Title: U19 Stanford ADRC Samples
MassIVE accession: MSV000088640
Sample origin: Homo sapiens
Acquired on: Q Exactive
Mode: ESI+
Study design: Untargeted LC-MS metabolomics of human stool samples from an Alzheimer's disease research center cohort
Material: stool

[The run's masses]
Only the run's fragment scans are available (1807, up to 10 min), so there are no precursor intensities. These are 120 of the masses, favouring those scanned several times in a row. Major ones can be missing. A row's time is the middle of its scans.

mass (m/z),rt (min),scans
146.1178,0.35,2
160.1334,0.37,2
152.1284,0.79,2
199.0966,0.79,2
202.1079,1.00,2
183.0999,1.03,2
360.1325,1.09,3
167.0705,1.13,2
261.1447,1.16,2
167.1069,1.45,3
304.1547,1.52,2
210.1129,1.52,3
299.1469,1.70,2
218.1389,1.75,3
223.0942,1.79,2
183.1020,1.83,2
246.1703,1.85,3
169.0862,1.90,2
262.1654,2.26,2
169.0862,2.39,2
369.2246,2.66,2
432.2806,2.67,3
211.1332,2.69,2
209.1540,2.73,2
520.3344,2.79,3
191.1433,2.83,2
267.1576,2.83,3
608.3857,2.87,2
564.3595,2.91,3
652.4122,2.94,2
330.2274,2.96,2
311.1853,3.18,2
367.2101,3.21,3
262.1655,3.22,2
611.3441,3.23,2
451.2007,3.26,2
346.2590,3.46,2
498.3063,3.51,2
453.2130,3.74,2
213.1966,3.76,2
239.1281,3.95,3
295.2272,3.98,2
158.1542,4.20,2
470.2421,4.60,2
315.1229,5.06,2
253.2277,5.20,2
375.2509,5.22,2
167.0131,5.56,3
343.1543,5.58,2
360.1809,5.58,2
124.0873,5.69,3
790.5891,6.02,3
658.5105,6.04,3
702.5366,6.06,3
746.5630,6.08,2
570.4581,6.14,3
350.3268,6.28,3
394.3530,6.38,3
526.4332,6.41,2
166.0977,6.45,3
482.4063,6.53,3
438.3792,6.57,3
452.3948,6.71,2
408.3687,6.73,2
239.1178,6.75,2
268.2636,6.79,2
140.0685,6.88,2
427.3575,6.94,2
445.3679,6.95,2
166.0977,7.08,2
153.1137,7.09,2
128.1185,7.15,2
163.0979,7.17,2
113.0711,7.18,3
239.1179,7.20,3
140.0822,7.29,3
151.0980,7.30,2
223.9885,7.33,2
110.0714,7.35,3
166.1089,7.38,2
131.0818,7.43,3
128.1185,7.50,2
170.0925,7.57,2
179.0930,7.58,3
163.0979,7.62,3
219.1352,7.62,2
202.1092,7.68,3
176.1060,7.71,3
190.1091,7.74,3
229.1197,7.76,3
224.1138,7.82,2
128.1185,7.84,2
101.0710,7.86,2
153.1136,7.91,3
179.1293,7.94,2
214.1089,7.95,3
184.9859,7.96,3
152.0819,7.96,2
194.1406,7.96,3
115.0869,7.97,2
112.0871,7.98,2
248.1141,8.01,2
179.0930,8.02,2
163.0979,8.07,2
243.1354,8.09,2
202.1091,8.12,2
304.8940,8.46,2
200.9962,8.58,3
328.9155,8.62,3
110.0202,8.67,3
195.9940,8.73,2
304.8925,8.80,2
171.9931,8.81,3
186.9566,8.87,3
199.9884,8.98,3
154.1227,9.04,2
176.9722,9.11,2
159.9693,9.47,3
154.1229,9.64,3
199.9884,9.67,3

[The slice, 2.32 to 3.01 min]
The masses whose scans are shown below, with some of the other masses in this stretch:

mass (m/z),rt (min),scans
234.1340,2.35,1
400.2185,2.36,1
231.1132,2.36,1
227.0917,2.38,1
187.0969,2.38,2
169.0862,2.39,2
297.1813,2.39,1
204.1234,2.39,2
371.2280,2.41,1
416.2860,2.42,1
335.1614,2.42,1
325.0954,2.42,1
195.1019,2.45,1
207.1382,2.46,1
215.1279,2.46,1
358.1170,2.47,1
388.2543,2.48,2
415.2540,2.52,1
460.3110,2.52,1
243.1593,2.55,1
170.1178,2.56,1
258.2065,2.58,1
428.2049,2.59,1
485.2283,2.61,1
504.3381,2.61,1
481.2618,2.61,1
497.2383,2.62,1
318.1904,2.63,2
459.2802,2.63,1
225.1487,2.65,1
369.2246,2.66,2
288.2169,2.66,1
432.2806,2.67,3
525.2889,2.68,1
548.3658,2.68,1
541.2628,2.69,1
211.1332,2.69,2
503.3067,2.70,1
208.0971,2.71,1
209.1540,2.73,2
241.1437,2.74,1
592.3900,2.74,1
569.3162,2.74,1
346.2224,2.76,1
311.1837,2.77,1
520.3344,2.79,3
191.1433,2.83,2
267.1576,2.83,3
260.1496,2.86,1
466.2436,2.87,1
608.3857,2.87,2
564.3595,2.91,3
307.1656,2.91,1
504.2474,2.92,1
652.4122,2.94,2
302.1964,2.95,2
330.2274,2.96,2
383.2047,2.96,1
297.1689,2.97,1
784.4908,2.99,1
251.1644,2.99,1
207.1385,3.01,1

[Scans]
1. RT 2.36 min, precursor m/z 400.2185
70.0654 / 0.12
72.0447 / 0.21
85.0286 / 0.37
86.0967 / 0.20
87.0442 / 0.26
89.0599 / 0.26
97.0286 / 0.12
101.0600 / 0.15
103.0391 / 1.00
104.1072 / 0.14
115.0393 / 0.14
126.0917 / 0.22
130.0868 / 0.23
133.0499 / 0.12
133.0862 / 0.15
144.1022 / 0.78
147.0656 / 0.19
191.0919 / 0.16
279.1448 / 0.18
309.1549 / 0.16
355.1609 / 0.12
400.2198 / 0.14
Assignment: Ion formula probably C16H34NO10+. (p = 0.63).
Peaks: 85.0286: C4H5O2+ | 87.0442: C4H7O2+ | 89.0599: C4H9O2+ | 97.0286: C5H5O2+ | 101.0600: C5H9O2+ | 103.0391: C4H7O3+ | 115.0393: C5H7O3+ | 133.0499: C5H9O4+ | 133.0862: C6H13O3+ | 147.0656: C6H11O4+ | 191.0919: C8H15O5+ | 279.1448: C12H23O7+ | 309.1549: C13H25O8+ loss of C3H9NO2 | 355.1609: C14H27O10+ loss of C2H7N | 400.2198: C16H34NO10+ (precursor)

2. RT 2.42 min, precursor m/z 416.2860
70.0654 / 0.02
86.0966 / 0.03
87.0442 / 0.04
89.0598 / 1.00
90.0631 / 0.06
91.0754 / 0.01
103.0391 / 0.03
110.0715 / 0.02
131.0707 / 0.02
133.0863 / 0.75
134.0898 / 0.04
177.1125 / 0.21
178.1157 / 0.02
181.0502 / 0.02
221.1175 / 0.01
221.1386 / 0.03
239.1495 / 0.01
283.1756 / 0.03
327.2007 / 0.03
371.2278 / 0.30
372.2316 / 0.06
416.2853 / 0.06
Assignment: Ion C18H42NO9+, likely [M+NH4]+ of C18H38O9; structure open. (p = 0.84). Class: Organooxygen compounds.
Peaks: 87.0442: C4H7O2+ | 89.0598: C4H9O2+ | 133.0863: C6H13O3+ | 177.1125: C8H17O4+ | 371.2278: C16H35O9+ loss of C2H7N | 416.2853: C18H42NO9+ (precursor)
Chance of each structure for C18H38O9 [M+NH4]+: 0.41 3,6,9,12,15,18,21,24-octaoxahexacosan-1-ol, CCOCCOCCOCCOCCOCCOCCOCCOCCO | 0.59 none of these

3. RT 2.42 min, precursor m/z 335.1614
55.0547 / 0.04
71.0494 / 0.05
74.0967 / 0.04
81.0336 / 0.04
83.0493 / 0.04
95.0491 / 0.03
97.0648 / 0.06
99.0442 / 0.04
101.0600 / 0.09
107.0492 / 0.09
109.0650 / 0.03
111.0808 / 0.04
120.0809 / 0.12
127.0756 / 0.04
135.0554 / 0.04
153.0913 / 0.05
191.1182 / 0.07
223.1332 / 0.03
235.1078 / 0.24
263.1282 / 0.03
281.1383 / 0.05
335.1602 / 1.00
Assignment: Ion formula probably C17H23N2O5+. A better scan would help confirm this. (p = 0.81).
Peaks: 55.0547: C4H7+ | 71.0494: C4H7O+ | 74.0967: C4H12N+ | 81.0336: C5H5O+ | 83.0493: C5H7O+ | 95.0491: C6H7O+ | 97.0648: C6H9O+ | 99.0442: C5H7O2+ | 101.0600: C5H9O2+ | 107.0492: C7H7O+ | 109.0650: C7H9O+ | 111.0808: C7H11O+ | 120.0809: C8H10N+ | 127.0756: C7H11O2+ | 135.0554: C7H7N2O+ | 153.0913: C9H13O2+ | 191.1182: C11H15N2O+ | 223.1332: C13H19O3+ | 235.1078: C12H15N2O3+ | 263.1282: C15H19O4+ loss of C2H4N2O | 281.1383: C15H21O5+ loss of C2H2N2 | 335.1602: C17H23N2O5+ (precursor)

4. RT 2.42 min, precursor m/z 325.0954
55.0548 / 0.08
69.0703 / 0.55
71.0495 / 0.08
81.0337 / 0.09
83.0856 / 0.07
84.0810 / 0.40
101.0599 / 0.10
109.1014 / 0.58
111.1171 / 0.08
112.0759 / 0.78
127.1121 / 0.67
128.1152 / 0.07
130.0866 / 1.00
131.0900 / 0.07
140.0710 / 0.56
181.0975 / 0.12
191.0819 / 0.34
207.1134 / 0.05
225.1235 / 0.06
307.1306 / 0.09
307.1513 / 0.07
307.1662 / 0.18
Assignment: Ion C15H18ClN2O4+, likely [M+H]+ of C15H17ClN2O4; structure open. (p = 0.81).
Peaks: 55.0548: C4H7+ | 69.0703: C5H9+ | 71.0495: C4H7O+ | 81.0337: C5H5O+ | 83.0856: C6H11+ | 84.0810: C5H10N+ | 101.0599: C5H9O2+ | 109.1014: C8H13+ | 111.1171: C8H15+ | 112.0759: C6H10NO+ | 127.1121: C8H15O+ | 130.0866: C6H12NO2+ | 140.0710: C7H10NO2+ | 181.0975: C9H13N2O2+ | 191.0819: C10H11N2O2+ | 207.1134: C11H15N2O2+ | 225.1235: C11H17N2O3+ loss of C4HClO

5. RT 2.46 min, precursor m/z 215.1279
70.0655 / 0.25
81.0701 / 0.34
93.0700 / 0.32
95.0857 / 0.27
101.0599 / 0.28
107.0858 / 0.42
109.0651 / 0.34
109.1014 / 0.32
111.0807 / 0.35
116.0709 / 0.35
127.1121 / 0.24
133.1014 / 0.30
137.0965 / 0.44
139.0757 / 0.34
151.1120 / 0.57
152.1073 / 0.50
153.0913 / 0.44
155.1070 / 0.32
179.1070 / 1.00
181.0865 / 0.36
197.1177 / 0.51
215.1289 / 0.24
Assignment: Neutral losses: H2O to 197.1177, 2 H2O to 179.1070, C2H4O2 to 155.1070, CH2O2 + H2O to 151.1120. Low-mass fragments fit 155.1070 C9H15O2+, 152.1073 C9H14NO+, 151.1120 C10H15O+, 137.0965 C9H13O+, 127.1121 C8H15O+, 111.0807 C7H11O+, 109.1014 C8H13+, 109.0651 C7H9O+, 107.0858 C8H11+, 101.0599 C5H9O2+, 95.0857 C7H11+, 93.0700 C7H9+, 81.0701 C6H9+, 70.0655 C4H8N+. Possible markers: 70.0655 (proline immonium).

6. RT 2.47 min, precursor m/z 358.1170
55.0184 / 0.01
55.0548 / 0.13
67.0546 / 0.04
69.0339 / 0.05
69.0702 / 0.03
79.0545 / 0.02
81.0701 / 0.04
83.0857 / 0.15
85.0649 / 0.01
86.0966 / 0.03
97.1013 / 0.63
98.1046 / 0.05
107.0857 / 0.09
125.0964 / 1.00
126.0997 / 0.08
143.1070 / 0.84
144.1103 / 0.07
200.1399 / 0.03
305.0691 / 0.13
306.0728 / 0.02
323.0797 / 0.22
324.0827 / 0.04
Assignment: Ion C12H24NO9S+, likely [M+NH4]+ of C12H20O9S; structure open. Another ion of the same compound would help confirm this. (p = 0.79).
Peaks: 55.0548: C4H7+ | 67.0546: C5H7+ | 69.0339: C4H5O+ | 83.0857: C6H11+ | 97.1013: C7H13+ | 107.0857: C8H11+ | 125.0964: C8H13O+ | 143.1070: C8H15O2+ | 305.0691: C12H17O7S+ loss of 2 H2O + NH3 | 323.0797: C12H19O8S+ loss of H2O + NH3

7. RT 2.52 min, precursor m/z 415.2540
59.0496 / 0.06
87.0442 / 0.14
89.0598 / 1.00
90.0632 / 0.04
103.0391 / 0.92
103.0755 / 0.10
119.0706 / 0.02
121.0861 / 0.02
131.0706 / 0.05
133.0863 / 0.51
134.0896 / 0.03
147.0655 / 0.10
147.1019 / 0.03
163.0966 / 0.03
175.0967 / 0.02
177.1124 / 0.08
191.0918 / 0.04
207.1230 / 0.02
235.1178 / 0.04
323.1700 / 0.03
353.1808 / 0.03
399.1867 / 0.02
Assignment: [M+H]+ of C18H38O10, probably Nonaethylene glycol, OCCOCCOCCOCCOCCOCCOCCOCCOCCO. (p = 0.80). Class: Organooxygen compounds.
Peaks: 59.0496: C3H7O+ | 87.0442: C4H7O2+ | 89.0598: C4H9O2+ from *CCOCCO | 103.0391: C4H7O3+ | 103.0755: C5H11O2+ | 131.0706: C6H11O3+ | 133.0863: C6H13O3+ from *CCOCCOCCO | 147.0655: C6H11O4+ | 177.1124: C8H17O4+ from *CCOCCOCCOCCO | 191.0918: C8H15O5+
Chance of each structure for C18H38O10 [M+H]+: 0.80 Nonaethylene glycol, OCCOCCOCCOCCOCCOCCOCCOCCOCCO | 0.20 none of these

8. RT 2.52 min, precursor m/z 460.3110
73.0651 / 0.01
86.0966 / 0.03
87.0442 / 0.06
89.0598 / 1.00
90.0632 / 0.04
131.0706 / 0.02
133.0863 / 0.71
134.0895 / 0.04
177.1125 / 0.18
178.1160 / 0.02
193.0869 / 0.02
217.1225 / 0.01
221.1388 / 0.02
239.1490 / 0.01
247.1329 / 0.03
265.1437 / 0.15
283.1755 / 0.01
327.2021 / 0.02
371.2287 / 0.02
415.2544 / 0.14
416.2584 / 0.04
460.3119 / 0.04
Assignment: [M+NH4]+ of C20H42O10; best candidate, uncertain: PEG-10EO, CCOCCOCCOCCOCCOCCOCCOCCOCCOCCO. (p = 0.54). Class: Organooxygen compounds.
Peaks: 87.0442: C4H7O2+ | 89.0598: C4H9O2+ | 133.0863: C6H13O3+ | 177.1125: C8H17O4+ | 415.2544: C18H39O10+ loss of C2H7N | 460.3119: C20H46NO10+ (precursor)
Chance of each structure for C20H42O10 [M+NH4]+: 0.54 PEG-10EO, CCOCCOCCOCCOCCOCCOCCOCCOCCOCCO | 0.46 none of these

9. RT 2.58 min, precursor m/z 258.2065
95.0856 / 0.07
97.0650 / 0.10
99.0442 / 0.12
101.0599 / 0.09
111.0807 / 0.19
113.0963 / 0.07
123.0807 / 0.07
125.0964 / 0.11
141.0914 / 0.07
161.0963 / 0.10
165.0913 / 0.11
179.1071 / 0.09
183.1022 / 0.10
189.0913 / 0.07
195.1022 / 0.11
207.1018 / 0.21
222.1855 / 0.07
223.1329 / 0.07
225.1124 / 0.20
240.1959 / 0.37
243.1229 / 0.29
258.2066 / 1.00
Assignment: Ion C14H28NO3+, likely [M+H]+ of C14H27NO3; structure open. (p = 0.88).
Peaks: 95.0856: C7H11+ | 97.0650: C6H9O+ | 99.0442: C5H7O2+ | 101.0599: C5H9O2+ | 111.0807: C7H11O+ | 113.0963: C7H13O+ | 123.0807: C8H11O+ | 125.0964: C8H13O+ | 141.0914: C8H13O2+ | 222.1855: C14H24NO+ loss of 2 H2O | 240.1959: C14H26NO2+ loss of H2O | 258.2066: C14H28NO3+ (precursor)

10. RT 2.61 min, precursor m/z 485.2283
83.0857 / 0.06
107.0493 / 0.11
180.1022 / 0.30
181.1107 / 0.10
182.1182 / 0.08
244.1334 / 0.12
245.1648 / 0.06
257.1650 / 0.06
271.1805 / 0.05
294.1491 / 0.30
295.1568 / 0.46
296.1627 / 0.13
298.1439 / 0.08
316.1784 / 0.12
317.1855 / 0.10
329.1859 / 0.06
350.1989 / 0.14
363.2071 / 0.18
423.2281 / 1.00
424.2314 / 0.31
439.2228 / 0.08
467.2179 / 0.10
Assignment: Neutral losses: H2O to 467.2179. Low-mass fragments fit 107.0493 C7H7O+, 83.0857 C6H11+.

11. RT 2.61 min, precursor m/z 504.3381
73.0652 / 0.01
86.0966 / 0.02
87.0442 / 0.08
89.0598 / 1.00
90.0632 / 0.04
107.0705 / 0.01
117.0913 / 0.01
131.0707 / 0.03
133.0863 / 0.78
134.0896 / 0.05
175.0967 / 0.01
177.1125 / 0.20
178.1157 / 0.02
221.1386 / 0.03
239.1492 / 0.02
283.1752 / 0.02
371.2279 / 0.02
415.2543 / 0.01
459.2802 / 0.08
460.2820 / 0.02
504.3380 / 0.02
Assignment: [M+NH4]+ of C22H46O11; best candidate, uncertain: CCOCCOCCOCCOCCOCCOCCOCCOCCOCCOCCO. (p = 0.64).
Peaks: 87.0442: C4H7O2+ | 89.0598: C4H9O2+ | 133.0863: C6H13O3+ | 177.1125: C8H17O4+ | 459.2802: C20H43O11+ loss of C2H7N | 504.3380: C22H50NO11+ (precursor)
Chance of each structure for C22H46O11 [M+NH4]+: 0.64 CCOCCOCCOCCOCCOCCOCCOCCOCCOCCOCCO | 0.03 OCCOCCOCCOCCOCCCCOCCOCCOCCOCCOCCO | 0.33 none of these

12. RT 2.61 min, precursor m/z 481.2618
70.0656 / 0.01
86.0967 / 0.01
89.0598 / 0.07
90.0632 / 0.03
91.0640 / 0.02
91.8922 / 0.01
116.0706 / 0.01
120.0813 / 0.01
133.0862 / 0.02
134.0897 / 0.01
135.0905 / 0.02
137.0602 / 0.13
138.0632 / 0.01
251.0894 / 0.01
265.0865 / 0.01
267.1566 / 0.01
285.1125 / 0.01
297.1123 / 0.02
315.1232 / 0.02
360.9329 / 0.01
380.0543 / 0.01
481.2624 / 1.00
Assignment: Low-mass fragments fit 133.0862 C6H13O3+, 120.0813 C8H10N+, 116.0706 C5H10NO2+, 89.0598 C4H9O2+, 86.0967 C5H12N+, 70.0656 C4H8N+. Possible markers: 133.0862 (polyethylene glycol unit), 89.0598 (polyethylene glycol unit).

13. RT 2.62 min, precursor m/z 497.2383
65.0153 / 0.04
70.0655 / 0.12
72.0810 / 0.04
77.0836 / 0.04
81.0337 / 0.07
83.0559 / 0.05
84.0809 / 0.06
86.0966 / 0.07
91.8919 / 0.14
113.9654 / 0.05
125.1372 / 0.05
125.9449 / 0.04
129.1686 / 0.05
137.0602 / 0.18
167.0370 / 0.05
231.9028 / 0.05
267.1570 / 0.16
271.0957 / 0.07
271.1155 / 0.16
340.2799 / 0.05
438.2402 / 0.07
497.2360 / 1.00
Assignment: Low-mass fragments fit 86.0966 C5H12N+, 84.0809 C5H10N+, 81.0337 C5H5O+, 72.0810 C4H10N+, 70.0655 C4H8N+. Possible markers: 86.0966 (leucine or isoleucine immonium), 84.0809 (lysine or pipecolate immonium), 70.0655 (proline immonium).

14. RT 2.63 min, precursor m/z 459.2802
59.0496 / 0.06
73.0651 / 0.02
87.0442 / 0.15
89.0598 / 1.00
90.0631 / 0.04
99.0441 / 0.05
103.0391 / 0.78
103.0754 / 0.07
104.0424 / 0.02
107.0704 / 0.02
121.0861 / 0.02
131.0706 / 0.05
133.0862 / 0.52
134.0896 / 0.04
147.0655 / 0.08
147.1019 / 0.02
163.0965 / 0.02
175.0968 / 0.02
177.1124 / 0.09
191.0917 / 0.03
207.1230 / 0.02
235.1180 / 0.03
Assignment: [M+H]+ of C20H42O11, probably decaethylene glycol, OCCOCCOCCOCCOCCOCCOCCOCCOCCOCCO. (p = 0.79).
Peaks: 59.0496: C3H7O+ | 87.0442: C4H7O2+ | 89.0598: C4H9O2+ from *CCOCCO | 99.0441: C5H7O2+ | 103.0391: C4H7O3+ | 103.0754: C5H11O2+ | 131.0706: C6H11O3+ | 133.0862: C6H13O3+ from *CCOCCOCCO | 147.0655: C6H11O4+ | 177.1124: C8H17O4+ from *CCOCCOCCOCCO
Chance of each structure for C20H42O11 [M+H]+: 0.79 decaethylene glycol, OCCOCCOCCOCCOCCOCCOCCOCCOCCOCCO | 0.21 none of these

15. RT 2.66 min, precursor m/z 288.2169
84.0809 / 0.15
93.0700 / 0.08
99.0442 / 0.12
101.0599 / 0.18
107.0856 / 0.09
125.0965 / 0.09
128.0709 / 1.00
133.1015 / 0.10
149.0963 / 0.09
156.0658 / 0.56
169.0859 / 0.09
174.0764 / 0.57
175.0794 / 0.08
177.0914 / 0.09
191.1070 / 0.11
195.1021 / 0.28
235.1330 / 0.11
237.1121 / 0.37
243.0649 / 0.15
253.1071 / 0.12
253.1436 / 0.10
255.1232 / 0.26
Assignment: Ion formula probably C15H30NO4+. A better scan would help confirm this. (p = 0.84).
Peaks: 93.0700: C7H9+ | 99.0442: C5H7O2+ | 101.0599: C5H9O2+ | 107.0856: C8H11+ | 125.0965: C8H13O+ | 133.1015: C10H13+ | 149.0963: C10H13O+ | 156.0658: C7H10NO3+ | 174.0764: C7H12NO4+

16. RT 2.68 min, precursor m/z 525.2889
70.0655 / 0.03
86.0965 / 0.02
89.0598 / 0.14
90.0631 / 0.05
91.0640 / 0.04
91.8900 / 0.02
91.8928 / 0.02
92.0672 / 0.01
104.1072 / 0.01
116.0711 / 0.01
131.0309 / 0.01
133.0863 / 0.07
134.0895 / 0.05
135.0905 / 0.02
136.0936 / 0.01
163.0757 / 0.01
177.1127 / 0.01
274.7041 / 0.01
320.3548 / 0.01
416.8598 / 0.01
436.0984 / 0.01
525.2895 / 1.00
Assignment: Low-mass fragments fit 133.0863 C6H13O3+, 116.0711 C5H10NO2+, 104.1072 C5H14NO+, 89.0598 C4H9O2+, 86.0965 C5H12N+, 70.0655 C4H8N+. Possible markers: 133.0863 (polyethylene glycol unit), 89.0598 (polyethylene glycol unit), 86.0965 (leucine or isoleucine immonium).

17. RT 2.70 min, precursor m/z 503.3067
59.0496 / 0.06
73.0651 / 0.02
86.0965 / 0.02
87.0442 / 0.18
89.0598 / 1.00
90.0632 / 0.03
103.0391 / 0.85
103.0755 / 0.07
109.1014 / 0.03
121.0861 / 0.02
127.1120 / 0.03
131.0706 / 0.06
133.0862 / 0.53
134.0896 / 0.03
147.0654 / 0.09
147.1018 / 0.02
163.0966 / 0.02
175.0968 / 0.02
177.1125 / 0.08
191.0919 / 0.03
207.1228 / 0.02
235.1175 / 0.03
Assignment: Level 3: C22H46O12 | [M+H]+ | undecaethylene glycol or isomer | OCCOCCOCCOCCOCCOCCOCCOCCOCCOCCOCCO.
Peaks: 87.0442: C4H7O2+ | 89.0598: C4H9O2+ | 131.0706: C6H11O3+ | 133.0862: C6H13O3+ | 175.0968: C8H15O4+ | 177.1125: C8H17O4+

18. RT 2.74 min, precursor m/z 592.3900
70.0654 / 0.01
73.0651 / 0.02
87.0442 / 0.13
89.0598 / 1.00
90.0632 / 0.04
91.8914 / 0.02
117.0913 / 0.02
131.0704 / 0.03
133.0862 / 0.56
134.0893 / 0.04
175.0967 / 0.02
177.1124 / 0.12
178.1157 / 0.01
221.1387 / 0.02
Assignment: Ion C26H58NO13+, likely [M+NH4]+ of C26H54O13; structure open. (p = 0.77).
Peaks: 87.0442: C4H7O2+ | 89.0598: C4H9O2+ | 133.0862: C6H13O3+ | 177.1124: C8H17O4+
Chance of each structure for C26H54O13 [M+NH4]+: 0.43 CCOCCOCCOCCOCCOCCOCCOCCOCCOCCOCCOCCOCCO | 0.05 OCCOCCOCCOCCOCCOCCCCOCCOCCOCCOCCOCCOCCO | 0.52 none of these

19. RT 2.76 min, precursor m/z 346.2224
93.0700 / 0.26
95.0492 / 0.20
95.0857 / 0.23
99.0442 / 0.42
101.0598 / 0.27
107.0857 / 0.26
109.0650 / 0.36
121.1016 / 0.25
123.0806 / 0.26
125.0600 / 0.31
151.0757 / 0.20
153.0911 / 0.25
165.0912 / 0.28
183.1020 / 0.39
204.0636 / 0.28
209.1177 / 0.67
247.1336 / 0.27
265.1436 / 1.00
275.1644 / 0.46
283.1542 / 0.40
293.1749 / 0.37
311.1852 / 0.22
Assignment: Ion C17H32NO6+, likely [M+NH4]+ of C17H28O6; structure open. (p = 0.79).
Peaks: 93.0700: C7H9+ | 95.0492: C6H7O+ | 95.0857: C7H11+ | 99.0442: C5H7O2+ | 101.0598: C5H9O2+ | 107.0857: C8H11+ | 109.0650: C7H9O+ | 121.1016: C9H13+ | 123.0806: C8H11O+ | 125.0600: C7H9O2+ | 151.0757: C9H11O2+ | 153.0911: C9H13O2+ | 165.0912: C10H13O2+ | 183.1020: C10H15O3+ | 247.1336: C15H19O3+ | 265.1436: C15H21O4+ | 275.1644: C17H23O3+ | 283.1542: C15H23O5+ | 293.1749: C17H25O4+ loss of 2 H2O + NH3 | 311.1852: C17H27O5+ loss of H2O + NH3

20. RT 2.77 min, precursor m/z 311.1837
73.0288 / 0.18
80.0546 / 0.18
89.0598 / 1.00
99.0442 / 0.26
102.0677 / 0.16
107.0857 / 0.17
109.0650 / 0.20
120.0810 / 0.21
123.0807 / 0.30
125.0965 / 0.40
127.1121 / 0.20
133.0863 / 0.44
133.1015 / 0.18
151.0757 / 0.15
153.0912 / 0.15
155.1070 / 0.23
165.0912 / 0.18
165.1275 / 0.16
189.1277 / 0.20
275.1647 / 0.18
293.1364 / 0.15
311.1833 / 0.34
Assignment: Low-mass fragments fit 155.1070 C9H15O2+, 133.1015 C10H13+, 133.0863 C6H13O3+, 127.1121 C8H15O+, 125.0965 C8H13O+, 123.0807 C8H11O+, 120.0810 C8H10N+, 109.0650 C7H9O+, 107.0857 C8H11+, 99.0442 C5H7O2+, 89.0598 C4H9O2+, 73.0288 C3H5O2+. Possible markers: 133.0863 (polyethylene glycol unit), 120.0810 (phenylalanine immonium), 89.0598 (polyethylene glycol unit).

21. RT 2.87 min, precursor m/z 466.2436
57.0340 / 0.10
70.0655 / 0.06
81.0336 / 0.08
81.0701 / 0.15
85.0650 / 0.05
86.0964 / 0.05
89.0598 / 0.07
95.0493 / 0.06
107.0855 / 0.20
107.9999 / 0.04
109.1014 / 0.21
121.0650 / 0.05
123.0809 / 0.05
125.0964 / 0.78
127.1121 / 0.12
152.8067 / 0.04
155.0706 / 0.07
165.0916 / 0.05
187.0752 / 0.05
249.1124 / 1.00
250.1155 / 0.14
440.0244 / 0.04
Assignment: Ion formula probably C24H36NO8+. A better scan would help confirm this. (p = 0.75).
Peaks: 57.0340: C3H5O+ | 81.0336: C5H5O+ | 81.0701: C6H9+ | 85.0650: C5H9O+ | 89.0598: C4H9O2+ | 95.0493: C6H7O+ | 107.0855: C8H11+ | 109.1014: C8H13+ | 121.0650: C8H9O+ | 123.0809: C8H11O+ | 125.0964: C8H13O+ | 127.1121: C8H15O+ | 155.0706: C8H11O3+ | 165.0916: C10H13O2+ | 187.0752: C12H11O2+ | 249.1124: C14H17O4+

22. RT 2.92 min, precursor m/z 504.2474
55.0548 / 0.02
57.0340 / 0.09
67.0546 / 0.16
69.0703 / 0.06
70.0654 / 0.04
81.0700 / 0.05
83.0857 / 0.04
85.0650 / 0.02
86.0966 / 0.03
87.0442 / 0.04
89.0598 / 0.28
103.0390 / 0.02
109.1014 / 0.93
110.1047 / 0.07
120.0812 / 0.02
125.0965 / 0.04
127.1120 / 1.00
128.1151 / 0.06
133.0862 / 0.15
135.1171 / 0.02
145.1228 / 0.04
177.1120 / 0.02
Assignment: Low-mass fragments fit 133.0862 C6H13O3+, 127.1120 C8H15O+, 109.1014 C8H13+, 89.0598 C4H9O2+, 69.0703 C5H9+, 67.0546 C5H7+, 57.0340 C3H5O+. Possible markers: 89.0598 (polyethylene glycol unit).

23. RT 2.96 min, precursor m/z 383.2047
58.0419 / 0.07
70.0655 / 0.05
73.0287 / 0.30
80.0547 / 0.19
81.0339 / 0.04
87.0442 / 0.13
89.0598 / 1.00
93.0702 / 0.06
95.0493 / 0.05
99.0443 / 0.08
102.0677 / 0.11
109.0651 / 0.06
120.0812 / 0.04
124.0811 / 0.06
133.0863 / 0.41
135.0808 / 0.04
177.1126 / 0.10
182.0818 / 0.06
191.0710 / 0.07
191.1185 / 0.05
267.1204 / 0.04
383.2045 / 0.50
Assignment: Low-mass fragments fit 133.0863 C6H13O3+, 109.0651 C7H9O+, 99.0443 C5H7O2+, 95.0493 C6H7O+, 93.0702 C7H9+, 89.0598 C4H9O2+, 87.0442 C4H7O2+, 73.0287 C3H5O2+. Possible markers: 133.0863 (polyethylene glycol unit), 89.0598 (polyethylene glycol unit).

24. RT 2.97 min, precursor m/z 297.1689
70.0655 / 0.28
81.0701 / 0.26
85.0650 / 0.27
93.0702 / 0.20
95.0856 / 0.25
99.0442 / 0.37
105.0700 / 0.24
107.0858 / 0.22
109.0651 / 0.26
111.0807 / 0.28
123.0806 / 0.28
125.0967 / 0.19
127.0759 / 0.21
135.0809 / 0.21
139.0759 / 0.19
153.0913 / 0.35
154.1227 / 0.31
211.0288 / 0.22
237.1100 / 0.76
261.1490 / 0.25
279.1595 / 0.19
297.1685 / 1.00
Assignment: Neutral losses: H2O to 279.1595, 2 H2O to 261.1490. Low-mass fragments fit 154.1227 C9H16NO+, 139.0759 C8H11O2+, 135.0809 C9H11O+, 127.0759 C7H11O2+, 125.0967 C8H13O+, 123.0806 C8H11O+, 111.0807 C7H11O+, 109.0651 C7H9O+, 107.0858 C8H11+, 105.0700 C8H9+, 99.0442 C5H7O2+, 95.0856 C7H11+, 93.0702 C7H9+, 85.0650 C5H9O+, 81.0701 C6H9+, 70.0655 C4H8N+. Possible markers: 70.0655 (proline immonium).

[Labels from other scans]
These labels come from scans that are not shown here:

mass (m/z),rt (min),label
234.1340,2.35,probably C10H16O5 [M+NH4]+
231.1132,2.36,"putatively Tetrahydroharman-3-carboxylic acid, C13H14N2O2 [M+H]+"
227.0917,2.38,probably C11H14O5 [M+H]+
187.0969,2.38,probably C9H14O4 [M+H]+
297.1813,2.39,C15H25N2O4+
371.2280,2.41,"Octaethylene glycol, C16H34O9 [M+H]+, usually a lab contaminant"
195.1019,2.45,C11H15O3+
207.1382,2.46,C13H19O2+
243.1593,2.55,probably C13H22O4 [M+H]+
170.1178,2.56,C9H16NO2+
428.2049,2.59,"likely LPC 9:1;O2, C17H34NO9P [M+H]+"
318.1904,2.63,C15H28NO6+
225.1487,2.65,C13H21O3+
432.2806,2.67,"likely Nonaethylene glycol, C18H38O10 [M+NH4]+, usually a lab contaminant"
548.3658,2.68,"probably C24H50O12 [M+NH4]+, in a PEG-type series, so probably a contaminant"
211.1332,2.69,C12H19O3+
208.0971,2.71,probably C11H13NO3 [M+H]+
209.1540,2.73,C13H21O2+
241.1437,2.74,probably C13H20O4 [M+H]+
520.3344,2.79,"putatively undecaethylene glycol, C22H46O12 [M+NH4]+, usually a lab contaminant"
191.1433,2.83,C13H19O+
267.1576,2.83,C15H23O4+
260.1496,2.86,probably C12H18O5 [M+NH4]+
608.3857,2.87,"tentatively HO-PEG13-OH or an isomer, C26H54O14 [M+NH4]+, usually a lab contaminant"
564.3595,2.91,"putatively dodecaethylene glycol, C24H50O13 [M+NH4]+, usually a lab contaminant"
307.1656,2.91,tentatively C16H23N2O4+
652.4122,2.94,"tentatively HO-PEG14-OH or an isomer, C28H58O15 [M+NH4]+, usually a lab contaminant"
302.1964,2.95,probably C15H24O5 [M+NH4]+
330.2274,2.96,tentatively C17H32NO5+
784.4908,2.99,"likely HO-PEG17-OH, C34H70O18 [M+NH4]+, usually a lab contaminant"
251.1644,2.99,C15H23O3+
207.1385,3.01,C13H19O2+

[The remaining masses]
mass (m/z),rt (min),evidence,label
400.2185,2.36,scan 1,tentatively C16H34NO10+
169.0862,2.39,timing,probably [M+H-H2O]+ of the molecule that gives 187.0969 (C9H14O4)
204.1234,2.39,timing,probably [M+NH4]+ of the molecule that gives 187.0969 (C9H14O4)
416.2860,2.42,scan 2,"probably C18H38O9 [M+NH4]+, in a PEG-type series, so probably a contaminant"
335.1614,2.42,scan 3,tentatively C17H23N2O5+
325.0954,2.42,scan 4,probably C15H17ClN2O4 [M+H]+
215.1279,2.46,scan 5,unlabelled
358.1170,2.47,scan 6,probably C12H20O9S [M+NH4]+
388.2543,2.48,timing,"probably [M+NH4]+ of the molecule that gives 371.2280 (Octaethylene glycol), usually a lab contaminant"
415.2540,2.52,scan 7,"likely Nonaethylene glycol, C18H38O10 [M+H]+, usually a lab contaminant"
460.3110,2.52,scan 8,"tentatively PEG-10EO, C20H42O10 [M+NH4]+, usually a lab contaminant"
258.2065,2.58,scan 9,probably C14H27NO3 [M+H]+
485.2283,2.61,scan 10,unlabelled
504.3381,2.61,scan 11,"tentatively CCOCCOCCOCCOCCOCCOCCOCCOCCOCCOCCO, C22H46O11 [M+NH4]+, usually a lab contaminant"
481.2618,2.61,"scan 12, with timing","probably [M+Na]+ of the molecule that gives 459.2802 (likely decaethylene glycol), usually a lab contaminant"
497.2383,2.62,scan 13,unlabelled
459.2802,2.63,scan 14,"likely decaethylene glycol, C20H42O11 [M+H]+, usually a lab contaminant"
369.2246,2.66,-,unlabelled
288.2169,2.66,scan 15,tentatively C15H30NO4+
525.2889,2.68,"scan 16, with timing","probably [M+Na]+ of the molecule that gives 503.3067 (tentatively undecaethylene glycol or an isomer), usually a lab contaminant"
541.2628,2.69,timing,"probably [M+K]+ of the molecule that gives 503.3067 (tentatively undecaethylene glycol or an isomer), usually a lab contaminant"
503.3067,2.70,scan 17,"tentatively undecaethylene glycol or an isomer, C22H46O12 [M+H]+, usually a lab contaminant"
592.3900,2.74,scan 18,"probably C26H54O13 [M+NH4]+, in a PEG-type series, so probably a contaminant"
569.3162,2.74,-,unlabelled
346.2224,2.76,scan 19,probably C17H28O6 [M+NH4]+
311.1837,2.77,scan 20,unlabelled
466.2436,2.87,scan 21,tentatively C24H36NO8+
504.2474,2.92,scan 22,unlabelled
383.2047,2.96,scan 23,unlabelled
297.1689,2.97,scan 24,unlabelled

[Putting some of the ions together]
- At 2.38 min, 3 masses probably come from one molecule, C9H14O4: 187.0969 [M+H]+, 204.1234 [M+NH4]+ and 169.0862 [M+H-H2O]+.
- At 2.41 min, 2 masses probably come from one molecule, Octaethylene glycol (C16H34O9), usually a lab contaminant: 371.2280 [M+H]+ and 388.2543 [M+NH4]+.
- At 2.63 min, 2 masses probably come from one molecule, likely decaethylene glycol (C20H42O11), usually a lab contaminant: 459.2802 [M+H]+ and 481.2618 [M+Na]+.
- At 2.70 min, 3 masses probably come from one molecule, tentatively undecaethylene glycol or an isomer (C22H46O12), usually a lab contaminant: 503.3067 [M+H]+, 525.2889 [M+Na]+ and 541.2628 [M+K]+.